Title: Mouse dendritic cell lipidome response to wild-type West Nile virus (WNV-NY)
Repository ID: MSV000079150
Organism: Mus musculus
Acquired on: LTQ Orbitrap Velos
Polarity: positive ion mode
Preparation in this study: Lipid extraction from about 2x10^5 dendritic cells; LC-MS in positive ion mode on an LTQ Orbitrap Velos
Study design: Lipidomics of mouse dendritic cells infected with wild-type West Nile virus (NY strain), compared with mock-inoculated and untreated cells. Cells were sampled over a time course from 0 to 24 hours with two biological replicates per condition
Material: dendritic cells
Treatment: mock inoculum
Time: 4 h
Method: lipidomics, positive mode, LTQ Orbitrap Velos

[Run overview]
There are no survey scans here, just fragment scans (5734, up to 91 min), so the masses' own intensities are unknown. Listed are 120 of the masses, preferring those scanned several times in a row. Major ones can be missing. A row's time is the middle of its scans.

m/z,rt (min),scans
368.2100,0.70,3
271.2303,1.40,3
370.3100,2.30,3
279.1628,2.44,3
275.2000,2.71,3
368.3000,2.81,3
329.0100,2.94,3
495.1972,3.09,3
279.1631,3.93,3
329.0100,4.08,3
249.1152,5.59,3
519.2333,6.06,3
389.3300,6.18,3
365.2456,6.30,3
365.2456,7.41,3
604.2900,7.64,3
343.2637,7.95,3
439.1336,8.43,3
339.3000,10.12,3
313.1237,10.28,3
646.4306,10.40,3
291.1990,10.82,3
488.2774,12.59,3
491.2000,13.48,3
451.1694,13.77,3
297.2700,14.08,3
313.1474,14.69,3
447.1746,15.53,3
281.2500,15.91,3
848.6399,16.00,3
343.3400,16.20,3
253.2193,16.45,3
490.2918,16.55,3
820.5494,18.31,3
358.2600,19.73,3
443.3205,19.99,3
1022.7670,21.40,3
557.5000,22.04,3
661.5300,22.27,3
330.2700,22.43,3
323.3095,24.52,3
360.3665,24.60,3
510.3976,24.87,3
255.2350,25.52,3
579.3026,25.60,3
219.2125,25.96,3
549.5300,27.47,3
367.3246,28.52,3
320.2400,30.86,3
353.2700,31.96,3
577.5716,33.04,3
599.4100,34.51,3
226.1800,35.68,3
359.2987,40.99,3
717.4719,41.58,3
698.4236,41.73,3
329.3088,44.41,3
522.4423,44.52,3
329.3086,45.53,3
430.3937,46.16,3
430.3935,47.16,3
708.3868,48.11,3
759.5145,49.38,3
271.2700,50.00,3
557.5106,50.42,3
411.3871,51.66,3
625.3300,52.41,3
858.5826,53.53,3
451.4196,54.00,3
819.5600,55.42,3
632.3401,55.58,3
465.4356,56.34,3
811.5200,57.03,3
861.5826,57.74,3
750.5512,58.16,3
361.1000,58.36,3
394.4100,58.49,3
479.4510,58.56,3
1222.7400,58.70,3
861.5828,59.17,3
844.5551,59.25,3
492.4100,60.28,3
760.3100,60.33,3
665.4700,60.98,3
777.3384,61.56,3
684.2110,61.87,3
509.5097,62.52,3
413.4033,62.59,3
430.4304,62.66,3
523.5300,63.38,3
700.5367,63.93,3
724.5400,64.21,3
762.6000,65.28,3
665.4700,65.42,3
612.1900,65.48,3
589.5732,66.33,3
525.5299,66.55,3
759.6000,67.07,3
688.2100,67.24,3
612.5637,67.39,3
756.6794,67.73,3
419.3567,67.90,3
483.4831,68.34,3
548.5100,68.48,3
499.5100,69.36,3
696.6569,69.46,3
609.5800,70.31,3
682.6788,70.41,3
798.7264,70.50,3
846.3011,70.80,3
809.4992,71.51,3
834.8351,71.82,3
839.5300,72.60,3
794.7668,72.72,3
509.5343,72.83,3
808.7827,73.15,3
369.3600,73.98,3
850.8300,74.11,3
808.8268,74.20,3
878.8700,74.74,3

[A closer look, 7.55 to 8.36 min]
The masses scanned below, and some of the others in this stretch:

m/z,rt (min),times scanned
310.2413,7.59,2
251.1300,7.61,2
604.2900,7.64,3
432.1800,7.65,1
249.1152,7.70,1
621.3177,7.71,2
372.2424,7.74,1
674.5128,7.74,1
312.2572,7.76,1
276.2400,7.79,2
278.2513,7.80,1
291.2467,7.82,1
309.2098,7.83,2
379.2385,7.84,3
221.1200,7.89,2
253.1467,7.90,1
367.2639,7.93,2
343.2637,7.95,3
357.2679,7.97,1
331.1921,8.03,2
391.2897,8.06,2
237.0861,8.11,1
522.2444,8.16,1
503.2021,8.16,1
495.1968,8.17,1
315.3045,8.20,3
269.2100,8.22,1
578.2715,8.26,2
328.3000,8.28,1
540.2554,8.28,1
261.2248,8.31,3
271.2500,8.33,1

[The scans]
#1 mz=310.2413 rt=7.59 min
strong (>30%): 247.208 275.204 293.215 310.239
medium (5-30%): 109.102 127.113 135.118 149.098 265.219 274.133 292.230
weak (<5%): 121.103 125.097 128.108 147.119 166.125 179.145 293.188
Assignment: Best ion formula, uncertain: C18H32NO3+. This scan alone may not settle the call. Confidence 0.68.
Annotated peaks: 310.239: C18H32NO3+ (precursor); 293.215: C18H29O3+; 292.230: C18H30NO2+; 275.204: C18H27O2+; 265.219: C17H29O2+; 247.208: C17H27O+; 179.145: C12H19O+; 166.125: C10H16NO+; 149.098: C10H13O+; 147.119: C11H15+; 135.118: C10H15+; 128.108: C7H14NO+; 127.113: C8H15O+; 125.097: C8H13O+; 121.103: C9H13+; 109.102: C8H13+

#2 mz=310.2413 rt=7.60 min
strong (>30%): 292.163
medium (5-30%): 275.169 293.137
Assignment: Best ion formula, uncertain: C18H32NO3+. This scan alone may not settle the call. Some main peaks are unassigned, so the spectrum may be mixed.

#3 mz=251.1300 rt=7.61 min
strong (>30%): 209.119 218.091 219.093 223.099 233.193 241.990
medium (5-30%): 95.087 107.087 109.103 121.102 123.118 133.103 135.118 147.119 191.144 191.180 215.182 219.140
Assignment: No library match. No confident formula. Precursor loses C2H4 to 223.099, C2H2O to 209.119. Fragments with one fitting formula: 147.119 C11H15+, 135.118 C10H15+, 133.103 C10H13+, 123.118 C9H15+, 121.102 C9H13+, 109.103 C8H13+, 107.087 C8H11+, 95.087 C7H11+.

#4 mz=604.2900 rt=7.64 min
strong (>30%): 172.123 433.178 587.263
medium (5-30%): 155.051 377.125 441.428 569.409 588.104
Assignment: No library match. Candidate ion formulas, none certain: C30H42N3O10+ 0.22; C26H48NNaO11P+ 0.09. Precursor loses NH3 to 587.263.

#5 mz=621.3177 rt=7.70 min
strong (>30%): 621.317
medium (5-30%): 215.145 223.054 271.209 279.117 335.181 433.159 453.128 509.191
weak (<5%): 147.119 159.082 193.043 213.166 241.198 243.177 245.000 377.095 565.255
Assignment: C33H51O7P2+; most likely C33H50O7P2 as [M+H]+. No structure assigned. Confidence 0.96. Class: Benzene and substituted derivatives.
Annotated peaks: 621.317: C33H51O7P2+ (precursor); 565.255: C29H43O7P2+; 509.191: C25H35O7P2+; 453.128: C21H27O7P2+; 433.159: C19H31O7P2+; 377.095: C15H23O7P2+; 279.117: C15H20O3P+; 271.209: C19H27O+; 245.000: C5H11O7P2+; 243.177: C17H23O+; 241.198: C18H25+; 223.054: C11H12O3P+; 215.145: C15H19O+; 213.166: C16H21+; 159.082: C11H11O+; 147.119: C11H15+

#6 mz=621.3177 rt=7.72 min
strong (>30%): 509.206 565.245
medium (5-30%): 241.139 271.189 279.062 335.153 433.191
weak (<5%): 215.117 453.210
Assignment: Ion formula C33H51O7P2+; adduct and structure open. This scan alone may not settle the call.

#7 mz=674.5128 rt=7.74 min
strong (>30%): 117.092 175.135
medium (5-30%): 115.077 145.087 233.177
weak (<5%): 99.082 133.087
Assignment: [M+NH4]+ of C33H68O12, probably PPG (11), CC(O)COC(C)COC(C)COC(C)COC(C)COC(C)COC(C)COC(C)COC(C)COC(C)COC(C)CO. Confidence 0.71. Class: Organooxygen compounds.
Annotated peaks: 233.177: C12H25O4+; 175.135: C9H19O3+; 145.087: C7H13O3+; 117.092: C6H13O2+; 115.077: C6H11O2+; 99.082: C6H11O+
Structure candidates for C33H68O12 [M+NH4]+, most likely first: 0.71 PPG (11), CC(O)COC(C)COC(C)COC(C)COC(C)COC(C)COC(C)COC(C)COC(C)COC(C)COC(C)CO; 0.29 something else

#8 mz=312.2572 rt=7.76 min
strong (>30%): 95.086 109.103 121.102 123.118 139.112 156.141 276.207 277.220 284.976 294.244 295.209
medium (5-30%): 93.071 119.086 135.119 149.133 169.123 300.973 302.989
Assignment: Ion formula C18H34NO3+; adduct and structure open. Confidence 0.91.
Annotated peaks: 277.220: C18H29O2+; 156.141: C9H18NO+; 149.133: C11H17+; 139.112: C9H15O+; 135.119: C10H15+; 123.118: C9H15+; 121.102: C9H13+; 119.086: C9H11+; 109.103: C8H13+; 95.086: C7H11+; 93.071: C7H9+

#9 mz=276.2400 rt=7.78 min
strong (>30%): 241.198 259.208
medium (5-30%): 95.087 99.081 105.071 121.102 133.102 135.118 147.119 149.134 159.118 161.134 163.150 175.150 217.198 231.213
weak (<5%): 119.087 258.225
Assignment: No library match. No confident formula.

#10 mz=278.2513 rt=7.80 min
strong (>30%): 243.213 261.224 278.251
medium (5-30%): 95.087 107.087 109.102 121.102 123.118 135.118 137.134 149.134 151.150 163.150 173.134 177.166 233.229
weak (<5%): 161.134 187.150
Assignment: Ion formula C18H32NO+; adduct and structure open. Confidence 0.99.
Annotated peaks: 278.251: C18H32NO+ (precursor); 261.224: C18H29O+; 243.213: C18H27+; 233.229: C17H29+; 177.166: C13H21+; 163.150: C12H19+; 161.134: C12H17+; 151.150: C11H19+; 149.134: C11H17+; 137.134: C10H17+; 135.118: C10H15+; 123.118: C9H15+; 121.102: C9H13+; 109.102: C8H13+; 107.087: C8H11+; 95.087: C7H11+

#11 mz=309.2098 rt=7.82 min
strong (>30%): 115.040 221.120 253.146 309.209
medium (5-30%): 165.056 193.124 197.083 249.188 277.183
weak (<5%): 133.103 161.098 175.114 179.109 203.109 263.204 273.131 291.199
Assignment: C18H29O4+; most likely C18H28O4 as [M+H]+. No structure assigned. Confidence 0.95.
Annotated peaks: 309.209: C18H29O4+ (precursor); 277.183: C17H25O3+; 253.146: C14H21O4+; 249.188: C16H25O2+; 221.120: C13H17O3+; 197.083: C10H13O4+; 193.124: C12H17O2+; 179.109: C11H15O2+; 165.056: C9H9O3+; 115.040: C5H7O3+

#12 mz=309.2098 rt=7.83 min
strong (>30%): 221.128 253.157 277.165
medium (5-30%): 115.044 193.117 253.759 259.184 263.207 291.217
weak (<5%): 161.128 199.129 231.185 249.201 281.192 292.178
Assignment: Ion formula C18H29O4+; adduct and structure open. This scan alone may not settle the call. Some main peaks are unassigned, so the spectrum may be mixed.

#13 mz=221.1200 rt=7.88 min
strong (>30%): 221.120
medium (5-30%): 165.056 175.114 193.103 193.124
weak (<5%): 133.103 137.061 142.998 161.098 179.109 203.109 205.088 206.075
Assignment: C13H17O3+; most likely C13H16O3 as [M+H]+. No structure assigned. Confidence 0.91.
Annotated peaks: 221.120: C13H17O3+ (precursor); 203.109: C13H15O2+; 193.124: C12H17O2+; 179.109: C11H15O2+; 175.114: C12H15O+; 165.056: C9H9O3+; 161.098: C11H13O+; 137.061: C8H9O2+
Structure candidates for C13H16O3 [M+H]+, most likely first: 0.10 8-methoxy-2,2-dimethyl-3,4-dihydrochromene-6-carbaldehyde, COc1cc(C=O)cc2c1OC(C)(C)CC2; 0.04 7-methoxy-2,2-dimethyl-3,4-dihydrochromene-6-carbaldehyde, COc1cc2c(cc1C=O)CCC(C)(C)O2; 0.03 2-hydroxy-4-methoxy-5-(2-methylbut-3-en-2-yl)benzaldehyde, C=CC(C)(C)c1cc(C=O)c(O)cc1OC; 0.83 something else

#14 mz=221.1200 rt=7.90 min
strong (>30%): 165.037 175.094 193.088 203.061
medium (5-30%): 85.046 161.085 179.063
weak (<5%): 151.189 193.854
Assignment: Ion formula C13H17O3+; adduct and structure open. This scan alone may not settle the call. Some main peaks are unassigned, so the spectrum may be mixed.

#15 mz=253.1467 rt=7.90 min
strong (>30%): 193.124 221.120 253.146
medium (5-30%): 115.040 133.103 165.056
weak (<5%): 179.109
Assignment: C14H21O4+; most likely C14H20O4 as [M+H]+. No structure assigned. Confidence 0.96.
Annotated peaks: 253.146: C14H21O4+ (precursor); 221.120: C13H17O3+; 193.124: C12H17O2+; 179.109: C11H15O2+; 165.056: C9H9O3+; 133.103: C10H13+; 115.040: C5H7O3+
Structure candidates for C14H20O4 [M+H]+, most likely first: 0.09 COC(=O)CCC(=O)C1=C(C)C(=O)CCC1(C)C (in silico); 0.07 COC(=O)C1(C)CC2C(=O)CC1(C)C(=O)C2(C)C; 0.84 something else

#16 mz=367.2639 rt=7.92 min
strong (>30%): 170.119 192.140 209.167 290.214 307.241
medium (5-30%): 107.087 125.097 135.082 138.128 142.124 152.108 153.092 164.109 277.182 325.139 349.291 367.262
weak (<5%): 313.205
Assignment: Best ion formula, uncertain: C20H35N2O4+. Confidence 0.64.
Annotated peaks: 367.262: C20H35N2O4+ (precursor); 307.241: C18H31N2O2+; 290.214: C18H28NO2+; 277.182: C17H25O3+; 209.167: C12H21N2O+; 192.140: C12H18NO+; 170.119: C9H16NO2+; 164.109: C10H14NO+; 153.092: C9H13O2+; 152.108: C9H14NO+; 142.124: C8H16NO+; 135.082: C9H11O+; 125.097: C8H13O+; 107.087: C8H11+

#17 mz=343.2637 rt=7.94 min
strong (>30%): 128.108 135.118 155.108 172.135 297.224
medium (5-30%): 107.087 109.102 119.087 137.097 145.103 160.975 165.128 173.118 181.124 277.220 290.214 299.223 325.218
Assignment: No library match. Candidate ion formulas, none certain: C18H35N2O4+ 0.08. Precursor loses C2H6O to 297.224. Fragments with one fitting formula: 145.103 C11H13+, 135.118 C10H15+, 119.087 C9H11+, 109.102 C8H13+, 107.087 C8H11+.

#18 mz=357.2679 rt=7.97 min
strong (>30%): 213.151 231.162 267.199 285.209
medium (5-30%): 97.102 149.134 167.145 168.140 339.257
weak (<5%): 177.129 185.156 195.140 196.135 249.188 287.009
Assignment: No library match. Candidate ion formulas, none certain: C20H37O5+ 0.76. The first would be C20H36O5 as [M+H]+. If C20H37O5+: peaks explained: 339.257 C20H35O4+, 285.209 C16H29O4+, 267.199 C16H27O3+, 231.162 C12H23O4+, 213.151 C12H21O3+, 167.145 C11H19O+, 149.134 C11H17+, 97.102 C7H13+.

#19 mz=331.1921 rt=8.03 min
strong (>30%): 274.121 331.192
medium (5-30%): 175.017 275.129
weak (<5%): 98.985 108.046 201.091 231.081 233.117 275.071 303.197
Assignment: Best ion formula, uncertain: C18H28NaO4+. Confidence 0.51.
Annotated peaks: 331.192: C18H28NaO4+ (precursor); 303.197: C17H28NaO3+; 275.129: C14H20NaO4+; 274.121: C14H19NaO4+•; 233.117: C12H18NaO3+; 201.091: C11H14NaO2+

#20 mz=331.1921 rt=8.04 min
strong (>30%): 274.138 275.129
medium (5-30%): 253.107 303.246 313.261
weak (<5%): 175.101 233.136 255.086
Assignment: Best ion formula, uncertain: C20H27O4+. Confidence 0.61.
Annotated peaks: 275.129: C16H19O4+; 233.136: C18H17+

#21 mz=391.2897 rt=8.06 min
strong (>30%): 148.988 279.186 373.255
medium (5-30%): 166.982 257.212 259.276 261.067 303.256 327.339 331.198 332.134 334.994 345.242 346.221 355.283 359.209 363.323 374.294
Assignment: Best ion formula, uncertain: C24H39O4+. This scan alone may not settle the call. Some main peaks are unassigned, so the spectrum may be mixed.

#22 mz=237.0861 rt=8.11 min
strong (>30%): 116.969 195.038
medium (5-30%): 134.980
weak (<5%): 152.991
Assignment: Reads as calcium adduct ion (CaC8H21O3S+). Confidence 0.93.

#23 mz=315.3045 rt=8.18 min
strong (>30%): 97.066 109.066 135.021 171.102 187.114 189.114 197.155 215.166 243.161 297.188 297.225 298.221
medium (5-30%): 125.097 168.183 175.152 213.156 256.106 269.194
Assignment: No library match. No confident formula. Fragments with one fitting formula: 109.066 C7H9O+.

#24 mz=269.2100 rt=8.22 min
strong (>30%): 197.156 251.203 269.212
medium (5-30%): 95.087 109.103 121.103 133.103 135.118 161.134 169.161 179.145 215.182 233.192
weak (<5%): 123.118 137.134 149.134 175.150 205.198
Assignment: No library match. No confident formula.

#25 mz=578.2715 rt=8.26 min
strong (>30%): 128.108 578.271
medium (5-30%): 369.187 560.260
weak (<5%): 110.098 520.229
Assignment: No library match. Candidate ion formulas, none certain: C33H41NO6P+ 0.82. If C33H41NO6P+: fragments: 560.260 C33H39NO5P+, 128.108 C7H14NO+, 110.098 C7H12N+. Precursor loses H2O to 560.260.

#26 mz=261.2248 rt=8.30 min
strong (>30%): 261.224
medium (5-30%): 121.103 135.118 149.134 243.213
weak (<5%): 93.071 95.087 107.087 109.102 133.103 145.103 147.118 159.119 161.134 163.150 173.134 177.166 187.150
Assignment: Ion formula C18H29O+; adduct and structure open. Confidence 1.00.
Annotated peaks: 261.224: C18H29O+ (precursor); 243.213: C18H27+; 187.150: C14H19+; 177.166: C13H21+; 173.134: C13H17+; 163.150: C12H19+; 161.134: C12H17+; 159.119: C12H15+; 149.134: C11H17+; 147.118: C11H15+; 145.103: C11H13+; 135.118: C10H15+; 133.103: C10H13+; 121.103: C9H13+; 109.102: C8H13+; 107.087: C8H11+; 95.087: C7H11+; 93.071: C7H9+

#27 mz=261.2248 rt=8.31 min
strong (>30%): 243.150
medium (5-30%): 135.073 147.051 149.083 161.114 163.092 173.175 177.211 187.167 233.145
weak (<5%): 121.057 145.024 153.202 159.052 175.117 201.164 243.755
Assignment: Ion formula C18H29O+; adduct and structure open. This scan alone may not settle the call. Some main peaks are unassigned, so the spectrum may be mixed.

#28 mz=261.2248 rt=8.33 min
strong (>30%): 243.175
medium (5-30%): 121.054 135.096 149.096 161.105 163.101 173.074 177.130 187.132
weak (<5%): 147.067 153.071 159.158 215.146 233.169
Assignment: Ion formula C18H29O+; adduct and structure open. This scan alone may not settle the call. Some main peaks are unassigned, so the spectrum may be mixed.

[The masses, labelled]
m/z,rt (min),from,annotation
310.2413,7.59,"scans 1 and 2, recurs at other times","tentatively C18H32NO3+ (perhaps background, or a peak's tail)"
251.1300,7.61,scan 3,not assigned
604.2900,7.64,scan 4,not assigned
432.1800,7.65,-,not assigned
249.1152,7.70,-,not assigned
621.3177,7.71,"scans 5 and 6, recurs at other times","probably C33H50O7P2 [M+H]+ (perhaps background, or a peak's tail)"
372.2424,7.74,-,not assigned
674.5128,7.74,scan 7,"likely PPG (11), C33H68O12 [M+NH4]+, usually a lab contaminant"
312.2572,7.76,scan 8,C18H34NO3+
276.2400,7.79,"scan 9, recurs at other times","not assigned (perhaps background, or a peak's tail)"
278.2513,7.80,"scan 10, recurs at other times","C18H32NO+ (perhaps background, or a peak's tail)"
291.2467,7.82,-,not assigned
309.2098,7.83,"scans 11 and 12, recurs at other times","probably C18H28O4 [M+H]+ (perhaps background, or a peak's tail)"
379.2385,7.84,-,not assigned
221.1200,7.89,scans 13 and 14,probably C13H16O3 [M+H]+
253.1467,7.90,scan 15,probably C14H20O4 [M+H]+
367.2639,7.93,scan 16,tentatively C20H35N2O4+
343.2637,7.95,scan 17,not assigned
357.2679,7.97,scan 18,not assigned
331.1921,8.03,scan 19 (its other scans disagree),tentatively C18H28NaO4+
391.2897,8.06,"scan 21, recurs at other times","tentatively C24H39O4+ (the spectrum may be mixed) (perhaps background, or a peak's tail)"
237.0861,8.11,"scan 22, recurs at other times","probably a calcium adduct ion (perhaps background, or a peak's tail)"
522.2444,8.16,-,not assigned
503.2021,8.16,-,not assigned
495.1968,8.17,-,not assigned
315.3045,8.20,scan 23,not assigned
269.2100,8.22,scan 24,not assigned
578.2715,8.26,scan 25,not assigned
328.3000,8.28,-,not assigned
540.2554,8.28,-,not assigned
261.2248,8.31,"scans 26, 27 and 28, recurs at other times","C18H29O+ (perhaps background, or a peak's tail)"
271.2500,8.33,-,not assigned